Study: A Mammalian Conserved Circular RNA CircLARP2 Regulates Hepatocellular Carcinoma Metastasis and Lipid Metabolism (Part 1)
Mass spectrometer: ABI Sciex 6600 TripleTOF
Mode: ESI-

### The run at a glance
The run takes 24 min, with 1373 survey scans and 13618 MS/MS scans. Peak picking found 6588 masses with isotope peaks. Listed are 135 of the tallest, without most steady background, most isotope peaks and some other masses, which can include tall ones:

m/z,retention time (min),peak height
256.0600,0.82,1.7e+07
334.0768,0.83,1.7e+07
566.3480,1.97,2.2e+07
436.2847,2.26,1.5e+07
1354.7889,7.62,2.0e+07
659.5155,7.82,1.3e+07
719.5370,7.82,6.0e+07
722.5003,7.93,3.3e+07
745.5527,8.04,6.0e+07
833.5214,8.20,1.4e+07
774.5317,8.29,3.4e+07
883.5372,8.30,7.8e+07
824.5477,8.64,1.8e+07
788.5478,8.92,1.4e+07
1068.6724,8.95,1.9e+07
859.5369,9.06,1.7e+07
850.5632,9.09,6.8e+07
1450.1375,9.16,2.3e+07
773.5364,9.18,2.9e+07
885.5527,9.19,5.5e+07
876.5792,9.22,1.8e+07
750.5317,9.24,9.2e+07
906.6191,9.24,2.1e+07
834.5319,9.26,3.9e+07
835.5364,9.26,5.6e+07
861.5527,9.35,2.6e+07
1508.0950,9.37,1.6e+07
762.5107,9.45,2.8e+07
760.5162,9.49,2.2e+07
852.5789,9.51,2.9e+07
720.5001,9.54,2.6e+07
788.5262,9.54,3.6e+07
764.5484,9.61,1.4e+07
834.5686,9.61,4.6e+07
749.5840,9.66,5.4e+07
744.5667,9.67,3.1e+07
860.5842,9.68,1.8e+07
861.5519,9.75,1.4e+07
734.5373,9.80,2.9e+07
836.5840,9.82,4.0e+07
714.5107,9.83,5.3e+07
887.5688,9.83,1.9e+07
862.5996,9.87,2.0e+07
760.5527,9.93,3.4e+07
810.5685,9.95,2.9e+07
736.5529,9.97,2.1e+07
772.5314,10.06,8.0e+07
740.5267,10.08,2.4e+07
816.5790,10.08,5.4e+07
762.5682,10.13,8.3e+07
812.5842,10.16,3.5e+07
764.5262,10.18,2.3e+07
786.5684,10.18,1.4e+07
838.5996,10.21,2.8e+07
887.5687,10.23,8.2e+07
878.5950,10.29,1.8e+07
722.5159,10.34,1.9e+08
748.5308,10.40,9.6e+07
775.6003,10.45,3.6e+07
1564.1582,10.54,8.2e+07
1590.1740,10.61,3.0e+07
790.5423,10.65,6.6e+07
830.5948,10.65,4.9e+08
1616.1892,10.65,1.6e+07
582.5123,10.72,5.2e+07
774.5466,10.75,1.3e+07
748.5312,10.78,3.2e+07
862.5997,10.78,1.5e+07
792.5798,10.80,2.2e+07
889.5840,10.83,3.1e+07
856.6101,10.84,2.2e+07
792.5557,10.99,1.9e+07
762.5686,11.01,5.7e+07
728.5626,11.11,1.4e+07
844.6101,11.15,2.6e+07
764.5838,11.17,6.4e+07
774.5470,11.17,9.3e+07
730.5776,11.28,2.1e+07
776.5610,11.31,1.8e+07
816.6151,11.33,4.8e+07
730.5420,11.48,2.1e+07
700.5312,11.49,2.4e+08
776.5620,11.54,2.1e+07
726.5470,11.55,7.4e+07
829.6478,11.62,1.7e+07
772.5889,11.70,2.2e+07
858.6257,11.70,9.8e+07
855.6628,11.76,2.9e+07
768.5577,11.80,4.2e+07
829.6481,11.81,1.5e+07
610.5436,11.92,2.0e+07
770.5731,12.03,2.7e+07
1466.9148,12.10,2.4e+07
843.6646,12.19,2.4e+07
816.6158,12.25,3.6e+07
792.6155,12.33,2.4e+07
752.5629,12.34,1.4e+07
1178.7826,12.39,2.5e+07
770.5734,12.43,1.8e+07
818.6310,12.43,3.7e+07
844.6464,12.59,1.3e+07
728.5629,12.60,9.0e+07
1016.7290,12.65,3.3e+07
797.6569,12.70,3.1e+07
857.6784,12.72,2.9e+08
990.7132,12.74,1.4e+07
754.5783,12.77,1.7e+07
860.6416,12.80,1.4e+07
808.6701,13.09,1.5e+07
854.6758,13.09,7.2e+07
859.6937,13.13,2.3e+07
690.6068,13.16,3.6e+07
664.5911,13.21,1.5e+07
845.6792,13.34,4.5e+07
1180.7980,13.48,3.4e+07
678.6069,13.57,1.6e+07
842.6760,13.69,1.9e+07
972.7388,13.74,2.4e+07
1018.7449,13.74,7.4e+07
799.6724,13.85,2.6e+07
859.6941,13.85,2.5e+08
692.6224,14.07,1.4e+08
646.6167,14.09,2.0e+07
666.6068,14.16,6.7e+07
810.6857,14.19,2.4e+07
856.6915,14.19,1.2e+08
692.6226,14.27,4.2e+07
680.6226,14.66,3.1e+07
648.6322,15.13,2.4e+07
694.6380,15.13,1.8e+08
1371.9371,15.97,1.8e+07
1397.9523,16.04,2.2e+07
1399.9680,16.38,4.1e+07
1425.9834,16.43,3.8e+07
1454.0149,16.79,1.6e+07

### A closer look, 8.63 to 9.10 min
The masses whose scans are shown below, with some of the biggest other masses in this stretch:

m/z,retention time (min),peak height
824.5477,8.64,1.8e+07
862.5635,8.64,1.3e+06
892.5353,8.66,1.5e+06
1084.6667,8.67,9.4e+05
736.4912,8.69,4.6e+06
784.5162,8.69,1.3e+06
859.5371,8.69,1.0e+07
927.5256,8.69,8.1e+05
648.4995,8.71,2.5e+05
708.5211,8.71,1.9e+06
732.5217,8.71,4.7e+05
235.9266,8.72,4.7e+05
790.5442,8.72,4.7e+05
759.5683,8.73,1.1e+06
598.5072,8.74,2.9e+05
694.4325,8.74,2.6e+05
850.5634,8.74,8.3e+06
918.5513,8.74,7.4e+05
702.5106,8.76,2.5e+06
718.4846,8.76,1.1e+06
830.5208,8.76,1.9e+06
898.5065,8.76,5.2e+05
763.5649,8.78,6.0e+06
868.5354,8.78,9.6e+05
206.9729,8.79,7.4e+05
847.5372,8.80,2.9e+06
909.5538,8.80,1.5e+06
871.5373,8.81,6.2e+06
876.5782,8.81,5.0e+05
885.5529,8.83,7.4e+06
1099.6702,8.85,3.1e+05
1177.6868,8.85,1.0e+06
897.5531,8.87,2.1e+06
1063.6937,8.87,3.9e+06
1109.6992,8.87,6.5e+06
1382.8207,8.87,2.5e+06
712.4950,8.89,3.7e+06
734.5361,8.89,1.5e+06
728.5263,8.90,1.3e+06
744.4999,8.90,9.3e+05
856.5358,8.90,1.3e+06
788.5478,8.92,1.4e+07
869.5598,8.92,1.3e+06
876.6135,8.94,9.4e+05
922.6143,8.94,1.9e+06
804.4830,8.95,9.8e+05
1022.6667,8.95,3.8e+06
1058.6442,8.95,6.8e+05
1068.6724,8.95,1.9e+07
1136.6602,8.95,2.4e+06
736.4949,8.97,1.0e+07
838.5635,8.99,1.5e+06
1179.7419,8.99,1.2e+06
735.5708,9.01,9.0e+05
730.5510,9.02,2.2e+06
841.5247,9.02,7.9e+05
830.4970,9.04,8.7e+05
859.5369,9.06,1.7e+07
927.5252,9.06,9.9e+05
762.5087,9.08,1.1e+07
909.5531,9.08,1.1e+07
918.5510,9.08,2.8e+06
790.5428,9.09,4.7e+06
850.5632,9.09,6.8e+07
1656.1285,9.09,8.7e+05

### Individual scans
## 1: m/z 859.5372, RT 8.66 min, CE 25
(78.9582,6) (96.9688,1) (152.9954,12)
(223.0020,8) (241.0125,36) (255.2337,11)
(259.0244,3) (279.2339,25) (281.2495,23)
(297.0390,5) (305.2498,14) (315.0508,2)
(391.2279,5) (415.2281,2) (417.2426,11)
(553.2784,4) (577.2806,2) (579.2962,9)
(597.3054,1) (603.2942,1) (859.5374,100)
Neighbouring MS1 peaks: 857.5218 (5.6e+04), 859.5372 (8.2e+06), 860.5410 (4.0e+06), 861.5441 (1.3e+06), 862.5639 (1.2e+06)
Fragments are those of a phosphatidylinositol. Mass fits PI 36:3, C45H81O13P, as [M-H]-.
Peak assignments:
- 859.5374 C45H80O13P- (precursor)
- 579.2962 C27H48O11P-
- 577.2806 C27H46O11P-
- 553.2784 C25H46O11P-
- 417.2426 C21H38O6P-
- 415.2281 C28H31O3-
- 391.2279 C26H31O3-
- 305.2498 C20H33O2-
- 297.0390 C9H14O9P-
- 281.2495 C18H33O2-
- 279.2339 C18H31O2-
- 255.2337 C16H31O2-
- 241.0125 C6H10O8P-
- 223.0020 C6H8O7P-
- 152.9954 C3H6O5P-

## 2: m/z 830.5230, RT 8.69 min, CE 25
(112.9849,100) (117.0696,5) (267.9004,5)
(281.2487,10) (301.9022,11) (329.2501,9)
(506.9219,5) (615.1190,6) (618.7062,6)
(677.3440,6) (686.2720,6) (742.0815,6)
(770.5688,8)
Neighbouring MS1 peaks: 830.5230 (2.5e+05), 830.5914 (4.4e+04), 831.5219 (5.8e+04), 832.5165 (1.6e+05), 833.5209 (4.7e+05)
Tentative composition C43H77NO12P-. Another ion of the same compound would help confirm this. Some main peaks are unassigned, so the spectrum may be mixed.

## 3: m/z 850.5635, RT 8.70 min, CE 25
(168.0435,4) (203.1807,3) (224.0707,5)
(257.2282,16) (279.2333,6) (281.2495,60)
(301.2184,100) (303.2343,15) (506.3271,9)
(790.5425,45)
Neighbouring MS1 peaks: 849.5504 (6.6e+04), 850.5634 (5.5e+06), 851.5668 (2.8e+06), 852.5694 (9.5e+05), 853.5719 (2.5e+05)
Lipid: PC 18:1_20:5 (C46H80NO8P, [M+HCOO]-).
Peak assignments:
- 790.5425 C45H77NO8P-
- 506.3271 C25H49NO7P-
- 303.2343 C20H31O2-
- 301.2184 C20H29O2-
- 281.2495 C18H33O2-
- 279.2333 C18H31O2-
- 257.2282 C19H29-
- 224.0707 C7H15NO5P-
- 168.0435 C4H11NO4P-

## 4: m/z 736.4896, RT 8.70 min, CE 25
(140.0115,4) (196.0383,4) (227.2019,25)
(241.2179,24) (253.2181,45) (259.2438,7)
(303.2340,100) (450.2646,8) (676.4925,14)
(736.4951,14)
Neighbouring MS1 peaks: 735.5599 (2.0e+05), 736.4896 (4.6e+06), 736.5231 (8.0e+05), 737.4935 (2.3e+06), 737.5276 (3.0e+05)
No confident match or formula.

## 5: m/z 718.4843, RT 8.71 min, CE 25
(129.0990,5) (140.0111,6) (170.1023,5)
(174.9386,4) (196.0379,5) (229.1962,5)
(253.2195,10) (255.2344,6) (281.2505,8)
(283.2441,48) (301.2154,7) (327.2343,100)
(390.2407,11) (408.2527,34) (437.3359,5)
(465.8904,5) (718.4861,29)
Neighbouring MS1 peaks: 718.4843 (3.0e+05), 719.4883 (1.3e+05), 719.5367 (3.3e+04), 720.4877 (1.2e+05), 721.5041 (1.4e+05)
[M-H]- of PE O-36:7, C41H70NO7P.
Peak assignments:
- 718.4861 C41H69NO7P- (precursor)
- 408.2527 C19H39NO6P-
- 327.2343 C22H31O2-
- 283.2441 C21H31-
- 255.2344 C16H31O2-
- 229.1962 C17H25-
- 196.0379 C5H11NO5P-

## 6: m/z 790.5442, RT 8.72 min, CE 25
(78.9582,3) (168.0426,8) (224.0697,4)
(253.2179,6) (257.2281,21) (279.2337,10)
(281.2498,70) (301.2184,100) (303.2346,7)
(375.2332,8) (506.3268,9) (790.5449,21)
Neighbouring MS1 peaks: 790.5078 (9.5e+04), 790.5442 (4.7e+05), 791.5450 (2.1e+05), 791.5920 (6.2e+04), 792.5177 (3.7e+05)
The ion is C45H77NO8P-.
Peak assignments:
- 790.5449 C45H77NO8P- (precursor)
- 506.3268 C25H49NO7P-
- 375.2332 C26H31O2-
- 303.2346 C20H31O2-
- 301.2184 C20H29O2-
- 281.2498 C18H33O2-
- 279.2337 C18H31O2-
- 257.2281 C19H29-
- 253.2179 C16H29O2-

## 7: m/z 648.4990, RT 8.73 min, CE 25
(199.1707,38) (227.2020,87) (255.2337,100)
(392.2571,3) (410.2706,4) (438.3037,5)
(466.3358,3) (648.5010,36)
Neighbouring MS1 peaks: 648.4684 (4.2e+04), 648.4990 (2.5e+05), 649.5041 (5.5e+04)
Ion C35H71NO7P-, likely [M-H]- of C35H72NO7P; structure open.
Peak assignments:
- 648.5010 C35H71NO7P- (precursor)
- 255.2337 C16H31O2-
- 227.2020 C14H27O2-
- 199.1707 C12H23O2-

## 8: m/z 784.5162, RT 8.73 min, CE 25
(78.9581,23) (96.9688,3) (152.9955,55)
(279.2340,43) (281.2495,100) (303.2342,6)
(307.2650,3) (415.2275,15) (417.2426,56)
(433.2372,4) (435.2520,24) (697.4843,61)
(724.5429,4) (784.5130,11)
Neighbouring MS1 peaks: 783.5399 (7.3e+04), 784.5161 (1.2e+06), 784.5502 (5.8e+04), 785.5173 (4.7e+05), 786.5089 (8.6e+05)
PS 18:1_18:2, C42H76NO10P, [M-H]-; phosphatidylserine by its class-specific fragments.
Peak assignments:
- 784.5130 C42H75NO10P- (precursor)
- 697.4843 C39H70O8P-
- 435.2520 C21H40O7P-
- 433.2372 C21H38O7P-
- 417.2426 C21H38O6P-
- 415.2275 C21H36O6P-
- 303.2342 C20H31O2-
- 281.2495 C18H33O2-
- 279.2340 C18H31O2-
- 152.9955 C3H6O5P-

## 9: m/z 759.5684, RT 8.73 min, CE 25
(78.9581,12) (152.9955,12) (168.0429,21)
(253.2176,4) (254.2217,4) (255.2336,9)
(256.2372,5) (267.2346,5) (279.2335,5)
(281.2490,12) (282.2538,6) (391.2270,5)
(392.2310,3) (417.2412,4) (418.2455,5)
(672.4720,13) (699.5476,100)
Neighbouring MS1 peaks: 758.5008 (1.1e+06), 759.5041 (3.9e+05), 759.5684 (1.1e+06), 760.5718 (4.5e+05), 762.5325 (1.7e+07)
Fragments are those of a sphingomyelin. Mass fits SM 35:2;O2, C40H79N2O6P, as [M+HCOO]-.
Peak assignments:
- 699.5476 C39H76N2O6P-
- 391.2270 C19H36O6P-
- 281.2490 C18H33O2-
- 279.2335 C18H31O2-
- 267.2346 C17H31O2-
- 255.2336 C16H31O2-
- 253.2176 C16H29O2-
- 168.0429 C4H11NO4P-

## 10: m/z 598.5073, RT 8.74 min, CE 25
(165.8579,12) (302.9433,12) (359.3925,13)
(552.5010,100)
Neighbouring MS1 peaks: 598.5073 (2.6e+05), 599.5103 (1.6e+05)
The ion is C35H68NO6-. Class: Sphingolipids.
Peak assignments:
- 552.5010 C34H66NO4-

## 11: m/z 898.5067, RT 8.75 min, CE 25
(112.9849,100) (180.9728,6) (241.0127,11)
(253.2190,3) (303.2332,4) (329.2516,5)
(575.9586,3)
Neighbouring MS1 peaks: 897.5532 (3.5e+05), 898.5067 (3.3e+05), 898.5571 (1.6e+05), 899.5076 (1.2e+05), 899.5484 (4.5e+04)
Elutes with scan 8, and together they fit one molecule, C42H76NO10P, as [M-H]- there and [M+CF3COO]- here. A weak lead: PS 36:3, C42H76NO10P, [M+CF3COO]-. Another ion of the same compound would help confirm this.
Peak assignments:
- 329.2516 C19H34FO3-
- 180.9728 CH4F2O6P-

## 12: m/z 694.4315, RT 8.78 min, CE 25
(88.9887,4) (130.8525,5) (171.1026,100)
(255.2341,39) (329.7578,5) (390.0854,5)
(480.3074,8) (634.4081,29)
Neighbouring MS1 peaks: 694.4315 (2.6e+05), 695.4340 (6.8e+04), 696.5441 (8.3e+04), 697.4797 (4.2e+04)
[M+HCOO]- of PC 25:1;O, C33H64NO9P.
Peak assignments:
- 255.2341 C16H31O2-
- 171.1026 C9H15O3-
- 88.9887 C2HO4-

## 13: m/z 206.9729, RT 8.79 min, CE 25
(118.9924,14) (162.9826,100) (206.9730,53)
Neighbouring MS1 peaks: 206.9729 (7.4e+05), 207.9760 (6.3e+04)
Likely inorganic or metal-containing ion.

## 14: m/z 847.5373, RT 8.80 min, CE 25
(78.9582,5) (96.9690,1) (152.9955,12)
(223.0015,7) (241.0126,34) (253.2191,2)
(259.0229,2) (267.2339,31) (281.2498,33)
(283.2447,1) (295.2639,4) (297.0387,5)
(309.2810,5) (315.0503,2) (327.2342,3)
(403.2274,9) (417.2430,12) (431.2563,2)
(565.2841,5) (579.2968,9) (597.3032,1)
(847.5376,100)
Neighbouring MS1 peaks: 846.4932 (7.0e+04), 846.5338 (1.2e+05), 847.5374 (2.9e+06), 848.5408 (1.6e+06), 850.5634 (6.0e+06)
The fragments point to phosphatidylinositol: PI 17:1_18:1, C44H81O13P, [M-H]-. Double-bond positions are not determined.
Peak assignments:
- 847.5376 C44H80O13P- (precursor)
- 579.2968 C27H48O11P-
- 417.2430 C21H38O6P-
- 403.2274 C20H36O6P-
- 327.2342 C22H31O2-
- 315.0503 C9H16O10P-
- 309.2810 C20H37O2-
- 297.0387 C9H14O9P-
- 281.2498 C18H33O2-
- 267.2339 C17H31O2-
- 259.0229 C6H12O9P-
- 241.0126 C6H10O8P-
- 223.0015 C6H8O7P-
- 152.9955 C3H6O5P-
- 96.9690 H2O4P-

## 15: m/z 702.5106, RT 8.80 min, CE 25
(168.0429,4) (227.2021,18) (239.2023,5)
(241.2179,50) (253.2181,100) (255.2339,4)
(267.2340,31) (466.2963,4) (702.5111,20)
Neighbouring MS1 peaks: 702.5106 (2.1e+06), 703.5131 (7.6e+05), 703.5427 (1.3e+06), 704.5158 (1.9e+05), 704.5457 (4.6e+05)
The ion is C38H73NO8P-.
Peak assignments:
- 702.5111 C38H73NO8P- (precursor)
- 466.2963 C22H45NO7P-
- 267.2340 C17H31O2-
- 253.2181 C16H29O2-
- 241.2179 C15H29O2-
- 239.2023 C15H27O2-
- 227.2021 C14H27O2-
- 168.0429 C4H11NO4P-

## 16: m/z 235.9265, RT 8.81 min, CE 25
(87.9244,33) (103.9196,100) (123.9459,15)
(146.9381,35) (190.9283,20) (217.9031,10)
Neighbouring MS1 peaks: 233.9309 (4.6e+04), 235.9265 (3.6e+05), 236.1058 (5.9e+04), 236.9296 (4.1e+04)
Likely inorganic or metal-containing ion.

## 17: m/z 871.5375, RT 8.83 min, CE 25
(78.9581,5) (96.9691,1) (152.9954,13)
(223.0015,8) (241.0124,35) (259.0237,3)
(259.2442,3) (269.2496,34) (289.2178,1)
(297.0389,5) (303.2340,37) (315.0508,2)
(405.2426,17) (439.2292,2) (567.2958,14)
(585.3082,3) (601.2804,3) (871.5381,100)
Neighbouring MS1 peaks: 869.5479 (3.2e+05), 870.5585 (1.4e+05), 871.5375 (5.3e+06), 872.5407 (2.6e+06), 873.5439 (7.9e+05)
Lipid: PI 17:0_20:4 (C46H81O13P, [M-H]-).
Peak assignments:
- 871.5381 C46H80O13P- (precursor)
- 601.2804 C29H46O11P-
- 567.2958 C26H48O11P-
- 439.2292 C30H31O3-
- 405.2426 C20H38O6P-
- 303.2340 C20H31O2-
- 297.0389 C9H14O9P-
- 269.2496 C17H33O2-
- 259.2442 C19H31-
- 259.0237 C6H12O9P-
- 241.0124 C6H10O8P-
- 223.0015 C6H8O7P-
- 152.9954 C3H6O5P-

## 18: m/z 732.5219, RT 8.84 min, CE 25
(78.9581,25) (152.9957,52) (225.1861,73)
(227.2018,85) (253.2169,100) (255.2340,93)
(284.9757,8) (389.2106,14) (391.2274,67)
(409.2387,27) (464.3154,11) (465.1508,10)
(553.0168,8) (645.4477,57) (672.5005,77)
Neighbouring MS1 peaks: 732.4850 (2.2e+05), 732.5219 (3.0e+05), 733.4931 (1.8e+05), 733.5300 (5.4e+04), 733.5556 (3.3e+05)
Tentative composition C39H75NO9P-.
Peak assignments:
- 672.5005 C37H71NO7P-
- 464.3154 C23H47NO6P-
- 391.2274 C19H36O6P-
- 389.2106 C19H34O6P-
- 255.2340 C16H31O2-
- 227.2018 C14H27O2-
- 225.1861 C14H25O2-
- 152.9957 C3H6O5P-

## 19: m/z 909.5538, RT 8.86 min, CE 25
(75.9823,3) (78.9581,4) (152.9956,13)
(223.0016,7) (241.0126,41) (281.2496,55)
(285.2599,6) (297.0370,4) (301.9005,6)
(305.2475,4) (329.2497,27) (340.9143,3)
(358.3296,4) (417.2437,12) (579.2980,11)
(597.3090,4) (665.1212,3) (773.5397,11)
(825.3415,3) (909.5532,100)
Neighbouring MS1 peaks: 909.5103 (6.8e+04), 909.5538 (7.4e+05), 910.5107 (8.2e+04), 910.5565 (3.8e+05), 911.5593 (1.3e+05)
PI 18:1_22:5, C49H83O13P, [M-H]-; phosphatidylinositol by its class-specific fragments.
Peak assignments:
- 909.5532 C49H82O13P- (precursor)
- 417.2437 C28H33O3-
- 329.2497 C22H33O2-
- 285.2599 C21H33-
- 281.2496 C18H33O2-
- 241.0126 C6H10O8P-
- 223.0016 C6H8O7P-
- 152.9956 C3H6O5P-

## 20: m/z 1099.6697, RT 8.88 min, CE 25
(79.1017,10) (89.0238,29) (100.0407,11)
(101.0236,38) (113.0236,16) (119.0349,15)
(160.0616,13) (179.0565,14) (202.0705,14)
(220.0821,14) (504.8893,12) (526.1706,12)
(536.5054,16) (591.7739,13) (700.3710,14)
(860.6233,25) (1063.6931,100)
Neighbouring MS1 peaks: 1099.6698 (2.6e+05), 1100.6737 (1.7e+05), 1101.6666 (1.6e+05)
Ion C54H100ClN2O18-, likely [M+Cl]- of C54H100N2O18; structure open. Another ion of the same compound would help confirm this.
Peak assignments:
- 1063.6931 C54H99N2O18-
- 700.3710 C32H59ClNO13-
- 179.0565 C6H11O6-
- 160.0616 C6H10NO4-
- 119.0349 C4H7O4-
- 100.0407 C4H6NO2-
- 89.0238 C3H5O3-

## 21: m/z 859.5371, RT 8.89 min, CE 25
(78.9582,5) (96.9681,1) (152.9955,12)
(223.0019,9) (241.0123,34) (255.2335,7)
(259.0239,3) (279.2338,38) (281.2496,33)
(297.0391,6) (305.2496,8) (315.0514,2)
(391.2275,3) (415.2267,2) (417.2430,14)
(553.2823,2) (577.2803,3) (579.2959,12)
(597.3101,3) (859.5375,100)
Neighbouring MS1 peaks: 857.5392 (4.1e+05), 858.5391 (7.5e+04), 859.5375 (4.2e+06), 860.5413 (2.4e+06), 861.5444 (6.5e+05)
[M-H]- of PI 18:1_18:2, C45H81O13P (rule-based lipid annotation). Chain lengths come from the fragments; sn-positions and double-bond positions are open.
Peak assignments:
- 859.5375 C45H80O13P- (precursor)
- 579.2959 C27H48O11P-
- 577.2803 C27H46O11P-
- 417.2430 C21H38O6P-
- 415.2267 C21H36O6P-
- 391.2275 C19H36O6P-
- 315.0514 C16H11O7-
- 305.2496 C20H33O2-
- 297.0391 C9H14O9P-
- 281.2496 C18H33O2-
- 279.2338 C18H31O2-
- 259.0239 C6H12O9P-
- 255.2335 C16H31O2-
- 241.0123 C6H10O8P-
- 223.0019 C6H8O7P-
- 152.9955 C3H6O5P-

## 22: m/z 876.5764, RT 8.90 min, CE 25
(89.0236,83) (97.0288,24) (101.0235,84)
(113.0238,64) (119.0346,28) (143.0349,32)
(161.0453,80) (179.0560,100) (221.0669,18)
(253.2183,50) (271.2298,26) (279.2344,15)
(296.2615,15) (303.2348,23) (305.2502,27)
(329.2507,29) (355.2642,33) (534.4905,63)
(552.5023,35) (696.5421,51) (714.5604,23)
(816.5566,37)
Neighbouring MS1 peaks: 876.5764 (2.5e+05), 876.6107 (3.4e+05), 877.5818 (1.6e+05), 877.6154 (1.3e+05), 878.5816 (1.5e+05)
Ion C49H83NO10P-, likely [M+HCOO]- of C48H82NO8P; structure open. Class: Glycerophospholipids. This scan alone may not settle the call. The spectrum may be mixed.
Peak assignments:
- 816.5566 C47H79NO8P-
- 714.5604 C44H77NO4P-
- 552.5023 C34H66NO4-
- 534.4905 C34H64NO3-
- 305.2502 C20H33O2-
- 303.2348 C20H31O2-
- 279.2344 C18H31O2-
- 253.2183 C16H29O2-
- 221.0669 C8H13O7-
- 179.0560 C6H11O6-
- 161.0453 C6H9O5-
- 143.0349 C6H7O4-
- 119.0346 C4H7O4-
- 113.0238 C5H5O3-

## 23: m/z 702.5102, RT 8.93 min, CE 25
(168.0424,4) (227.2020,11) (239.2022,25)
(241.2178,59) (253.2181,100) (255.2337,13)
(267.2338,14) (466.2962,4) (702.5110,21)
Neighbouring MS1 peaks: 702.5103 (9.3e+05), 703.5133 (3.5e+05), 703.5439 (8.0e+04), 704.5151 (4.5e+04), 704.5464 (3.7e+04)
The ion is C38H73NO8P-.
Peak assignments:
- 702.5110 C38H73NO8P- (precursor)
- 267.2338 C17H31O2-
- 255.2337 C16H31O2-
- 253.2181 C16H29O2-
- 241.2178 C15H29O2-
- 239.2022 C15H27O2-
- 227.2020 C14H27O2-

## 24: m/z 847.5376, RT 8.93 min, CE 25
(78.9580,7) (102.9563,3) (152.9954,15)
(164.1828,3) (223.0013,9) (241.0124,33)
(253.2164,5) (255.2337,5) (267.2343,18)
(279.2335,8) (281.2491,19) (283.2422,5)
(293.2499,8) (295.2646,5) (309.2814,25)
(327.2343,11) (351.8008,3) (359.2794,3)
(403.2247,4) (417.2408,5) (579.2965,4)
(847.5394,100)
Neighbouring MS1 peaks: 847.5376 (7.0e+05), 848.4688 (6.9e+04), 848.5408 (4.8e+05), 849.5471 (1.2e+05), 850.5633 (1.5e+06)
Level 3: PI 17:1_18:1 | C44H81O13P | [M-H]-.
Peak assignments:
- 847.5394 C44H80O13P- (precursor)
- 579.2965 C27H48O11P-
- 327.2343 C22H31O2-
- 309.2814 C20H37O2-
- 295.2646 C19H35O2-
- 293.2499 C19H33O2-
- 281.2491 C18H33O2-
- 279.2335 C18H31O2-
- 267.2343 C17H31O2-
- 255.2337 C16H31O2-
- 241.0124 C6H10O8P-
- 223.0013 C6H8O7P-
- 152.9954 C3H6O5P-

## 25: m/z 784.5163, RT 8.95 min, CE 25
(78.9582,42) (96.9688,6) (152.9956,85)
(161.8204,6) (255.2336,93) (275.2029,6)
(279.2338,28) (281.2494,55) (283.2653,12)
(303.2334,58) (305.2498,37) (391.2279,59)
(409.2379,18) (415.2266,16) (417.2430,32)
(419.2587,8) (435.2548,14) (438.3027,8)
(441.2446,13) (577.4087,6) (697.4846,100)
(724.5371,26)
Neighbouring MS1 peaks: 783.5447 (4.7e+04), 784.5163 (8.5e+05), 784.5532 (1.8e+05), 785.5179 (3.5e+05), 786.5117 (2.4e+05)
PS 36:3, C42H76NO10P, [M-H]-; phosphatidylserine by its class-specific fragments.
Peak assignments:
- 697.4846 C39H70O8P-
- 435.2548 C24H38NO4P-•
- 419.2587 C21H40O6P-
- 417.2430 C21H38O6P-
- 415.2266 C21H36O6P-
- 409.2379 C19H38O7P-
- 391.2279 C26H31O3-
- 305.2498 C20H33O2-
- 303.2334 C20H31O2-
- 283.2653 C18H35O2-
- 281.2494 C18H33O2-
- 279.2338 C18H31O2-
- 275.2029 C18H27O2-
- 255.2336 C16H31O2-
- 152.9956 C3H6O5P-

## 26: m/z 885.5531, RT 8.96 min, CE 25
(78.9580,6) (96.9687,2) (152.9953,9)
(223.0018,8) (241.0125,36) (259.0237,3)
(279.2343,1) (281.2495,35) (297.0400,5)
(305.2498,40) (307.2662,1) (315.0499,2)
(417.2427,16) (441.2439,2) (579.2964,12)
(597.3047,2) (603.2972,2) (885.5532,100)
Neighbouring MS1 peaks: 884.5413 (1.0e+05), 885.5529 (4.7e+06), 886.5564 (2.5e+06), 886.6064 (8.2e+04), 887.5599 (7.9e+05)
[M-H]- of PI 18:1_20:3, C47H83O13P (rule-based lipid annotation).
Peak assignments:
- 885.5532 C47H82O13P- (precursor)
- 597.3047 C27H50O12P-
- 579.2964 C27H48O11P-
- 441.2439 C30H33O3-
- 417.2427 C21H38O6P-
- 315.0499 C9H16O10P-
- 305.2498 C20H33O2-
- 281.2495 C18H33O2-
- 259.0237 C6H12O9P-
- 241.0125 C6H10O8P-
- 223.0018 C6H8O7P-
- 152.9953 C3H6O5P-

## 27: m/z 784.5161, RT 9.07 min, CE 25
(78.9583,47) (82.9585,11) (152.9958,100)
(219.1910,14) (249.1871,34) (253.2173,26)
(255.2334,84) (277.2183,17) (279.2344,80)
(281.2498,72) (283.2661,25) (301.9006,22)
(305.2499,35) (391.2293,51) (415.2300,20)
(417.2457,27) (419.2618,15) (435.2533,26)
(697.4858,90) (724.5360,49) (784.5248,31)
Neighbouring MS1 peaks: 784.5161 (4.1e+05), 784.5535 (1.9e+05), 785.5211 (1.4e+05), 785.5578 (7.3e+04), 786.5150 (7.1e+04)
Fragments are those of a phosphatidylserine. Mass fits PS 36:3, C42H76NO10P, as [M-H]-.
Peak assignments:
- 784.5248 C42H75NO10P- (precursor)
- 435.2533 C21H40O7P-
- 419.2618 C24H38NO3P-•
- 417.2457 C28H33O3-
- 415.2300 C28H31O3-
- 391.2293 C26H31O3-
- 305.2499 C20H33O2-
- 281.2498 C18H33O2-
- 279.2344 C18H31O2-
- 277.2183 C18H29O2-
- 255.2334 C16H31O2-
- 253.2173 C16H29O2-
- 249.1871 C16H25O2-
- 152.9958 C3H6O5P-
- 78.9583 O3P-

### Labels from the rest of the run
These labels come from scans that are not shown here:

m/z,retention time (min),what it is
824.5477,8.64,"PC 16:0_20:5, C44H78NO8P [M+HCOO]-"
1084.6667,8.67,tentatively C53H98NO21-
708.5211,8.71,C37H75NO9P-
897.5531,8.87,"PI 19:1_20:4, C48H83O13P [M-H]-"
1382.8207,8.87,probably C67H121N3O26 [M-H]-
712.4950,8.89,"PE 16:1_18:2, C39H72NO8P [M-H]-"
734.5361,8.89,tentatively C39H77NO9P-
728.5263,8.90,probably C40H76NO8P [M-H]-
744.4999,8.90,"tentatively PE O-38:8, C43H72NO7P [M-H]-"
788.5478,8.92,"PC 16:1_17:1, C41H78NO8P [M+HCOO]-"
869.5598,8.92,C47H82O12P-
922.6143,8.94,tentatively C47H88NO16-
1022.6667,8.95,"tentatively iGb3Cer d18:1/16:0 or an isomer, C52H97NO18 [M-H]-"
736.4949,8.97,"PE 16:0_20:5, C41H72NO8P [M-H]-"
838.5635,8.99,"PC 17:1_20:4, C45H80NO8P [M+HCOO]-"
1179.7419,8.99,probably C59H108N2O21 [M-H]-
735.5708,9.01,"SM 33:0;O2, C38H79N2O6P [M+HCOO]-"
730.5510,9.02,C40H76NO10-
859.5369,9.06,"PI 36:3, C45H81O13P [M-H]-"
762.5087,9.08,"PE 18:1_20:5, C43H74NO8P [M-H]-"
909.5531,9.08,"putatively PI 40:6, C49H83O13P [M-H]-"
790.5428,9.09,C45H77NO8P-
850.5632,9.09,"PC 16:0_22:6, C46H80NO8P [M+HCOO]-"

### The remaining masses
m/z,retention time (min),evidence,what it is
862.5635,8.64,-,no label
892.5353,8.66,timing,probably [M+HCOO+HCOONa]- of the molecule that gives 824.5477 (PC 16:0_20:5)
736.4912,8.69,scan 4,no label
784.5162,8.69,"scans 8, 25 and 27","PS 18:1_18:2, C42H76NO10P [M-H]-"
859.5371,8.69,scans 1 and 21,"PI 36:3, C45H81O13P [M-H]-"
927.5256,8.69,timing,probably [M-H+HCOONa]- of the molecule that gives 859.5371 (PI 36:3)
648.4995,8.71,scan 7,probably C35H72NO7P [M-H]-
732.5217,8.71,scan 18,tentatively C39H75NO9P-
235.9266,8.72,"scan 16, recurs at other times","probably an inorganic or metal-containing ion (perhaps background, or a peak's tail)"
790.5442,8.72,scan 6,C45H77NO8P-
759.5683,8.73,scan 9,"SM 35:2;O2, C40H79N2O6P [M+HCOO]-"
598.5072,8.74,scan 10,C35H68NO6-
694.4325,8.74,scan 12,"PC 25:1;O, C33H64NO9P [M+HCOO]-"
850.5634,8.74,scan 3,"PC 18:1_20:5, C46H80NO8P [M+HCOO]-"
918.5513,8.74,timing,probably [M+HCOO+HCOONa]- of the molecule that gives 850.5634 (PC 18:1_20:5)
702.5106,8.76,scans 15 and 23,C38H73NO8P-
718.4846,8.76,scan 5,"PE O-36:7, C41H70NO7P [M-H]-"
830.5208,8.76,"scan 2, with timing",probably [M+HCOO]- of the molecule that gives 784.5162 (PS 18:1_18:2)
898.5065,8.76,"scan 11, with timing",probably [M+CF3COO]- of the molecule that gives 784.5162 (PS 18:1_18:2)
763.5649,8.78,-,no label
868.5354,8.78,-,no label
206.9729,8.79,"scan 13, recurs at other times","probably an inorganic or metal-containing ion (perhaps background, or a peak's tail)"
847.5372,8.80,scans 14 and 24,"PI 17:1_18:1, C44H81O13P [M-H]-"
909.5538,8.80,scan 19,"PI 18:1_22:5, C49H83O13P [M-H]-"
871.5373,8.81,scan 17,"PI 17:0_20:4, C46H81O13P [M-H]-"
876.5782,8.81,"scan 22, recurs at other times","probably C48H82NO8P [M+HCOO]- (the spectrum may be mixed) (perhaps background, or a peak's tail)"
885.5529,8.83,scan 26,"PI 18:1_20:3, C47H83O13P [M-H]-"
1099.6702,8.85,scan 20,probably C54H100N2O18 [M+Cl]-
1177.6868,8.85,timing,probably [M+CF3COO]- of the molecule that gives 1099.6702 (C54H100N2O18)
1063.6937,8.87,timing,probably [M-H]- of the molecule that gives 1099.6702 (C54H100N2O18)
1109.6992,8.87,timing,probably [M+HCOO]- of the molecule that gives 1099.6702 (C54H100N2O18)
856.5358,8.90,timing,probably [M+HCOO+HCOONa]- of the molecule that gives 788.5478 (PC 16:1_17:1)
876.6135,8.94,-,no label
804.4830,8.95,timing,probably [M-H+HCOONa]- of the molecule that gives 736.4949 (PE 16:0_20:5)
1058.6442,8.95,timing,probably [M+Cl]- of the molecule that gives 1022.6667 (tentatively iGb3Cer d18:1/16:0 or an isomer)
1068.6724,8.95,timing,probably [M+HCOO]- of the molecule that gives 1022.6667 (tentatively iGb3Cer d18:1/16:0 or an isomer)
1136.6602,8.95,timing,probably [M+CF3COO]- of the molecule that gives 1022.6667 (tentatively iGb3Cer d18:1/16:0 or an isomer)
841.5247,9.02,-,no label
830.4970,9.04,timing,probably [M-H+HCOONa]- of the molecule that gives 762.5087 (PE 18:1_20:5)
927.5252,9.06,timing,probably [M-H+HCOONa]- of the molecule that gives 859.5369 (PI 36:3)
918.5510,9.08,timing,probably [M+HCOO+HCOONa]- of the molecule that gives 850.5632 (PC 16:0_22:6)
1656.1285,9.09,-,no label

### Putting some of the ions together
- At 8.64 min, 2 masses probably come from one molecule, PC 16:0_20:5 (C44H78NO8P): 824.5477 [M+HCOO]- and 892.5353 [M+HCOO+HCOONa]-.
- At 8.69 min, 2 masses probably come from one molecule, PI 36:3 (C45H81O13P): 859.5371 [M-H]- and 927.5256 [M-H+HCOONa]-.
- At 8.69 min, 3 masses probably come from one molecule, PS 18:1_18:2 (C42H76NO10P): 784.5162 [M-H]-, 830.5208 [M+HCOO]- and 898.5065 [M+CF3COO]-.
- At 8.74 min, 2 masses probably come from one molecule, PC 18:1_20:5 (C46H80NO8P): 850.5634 [M+HCOO]- and 918.5513 [M+HCOO+HCOONa]-.
- At 8.85 min, 4 masses probably come from one molecule, C54H100N2O18: 1099.6702 [M+Cl]-, 1063.6937 [M-H]-, 1109.6992 [M+HCOO]- and 1177.6868 [M+CF3COO]-.
- At 8.92 min, 2 masses probably come from one molecule, PC 16:1_17:1 (C41H78NO8P): 788.5478 [M+HCOO]- and 856.5358 [M+HCOO+HCOONa]-.
- At 8.95 min, 4 masses probably come from one molecule, tentatively iGb3Cer d18:1/16:0 or an isomer (C52H97NO18): 1022.6667 [M-H]-, 1068.6724 [M+HCOO]-, 1058.6442 [M+Cl]- and 1136.6602 [M+CF3COO]-.
- At 8.97 min, 2 masses probably come from one molecule, PE 16:0_20:5 (C41H72NO8P): 736.4949 [M-H]- and 804.4830 [M-H+HCOONa]-.
- At 9.06 min, 2 masses probably come from one molecule, PI 36:3 (C45H81O13P): 859.5369 [M-H]- and 927.5252 [M-H+HCOONa]-.
- At 9.08 min, 2 masses probably come from one molecule, PE 18:1_20:5 (C43H74NO8P): 762.5087 [M-H]- and 830.4970 [M-H+HCOONa]-.
- At 9.09 min, 2 masses probably come from one molecule, PC 16:0_22:6 (C46H80NO8P): 850.5632 [M+HCOO]- and 918.5510 [M+HCOO+HCOONa]-.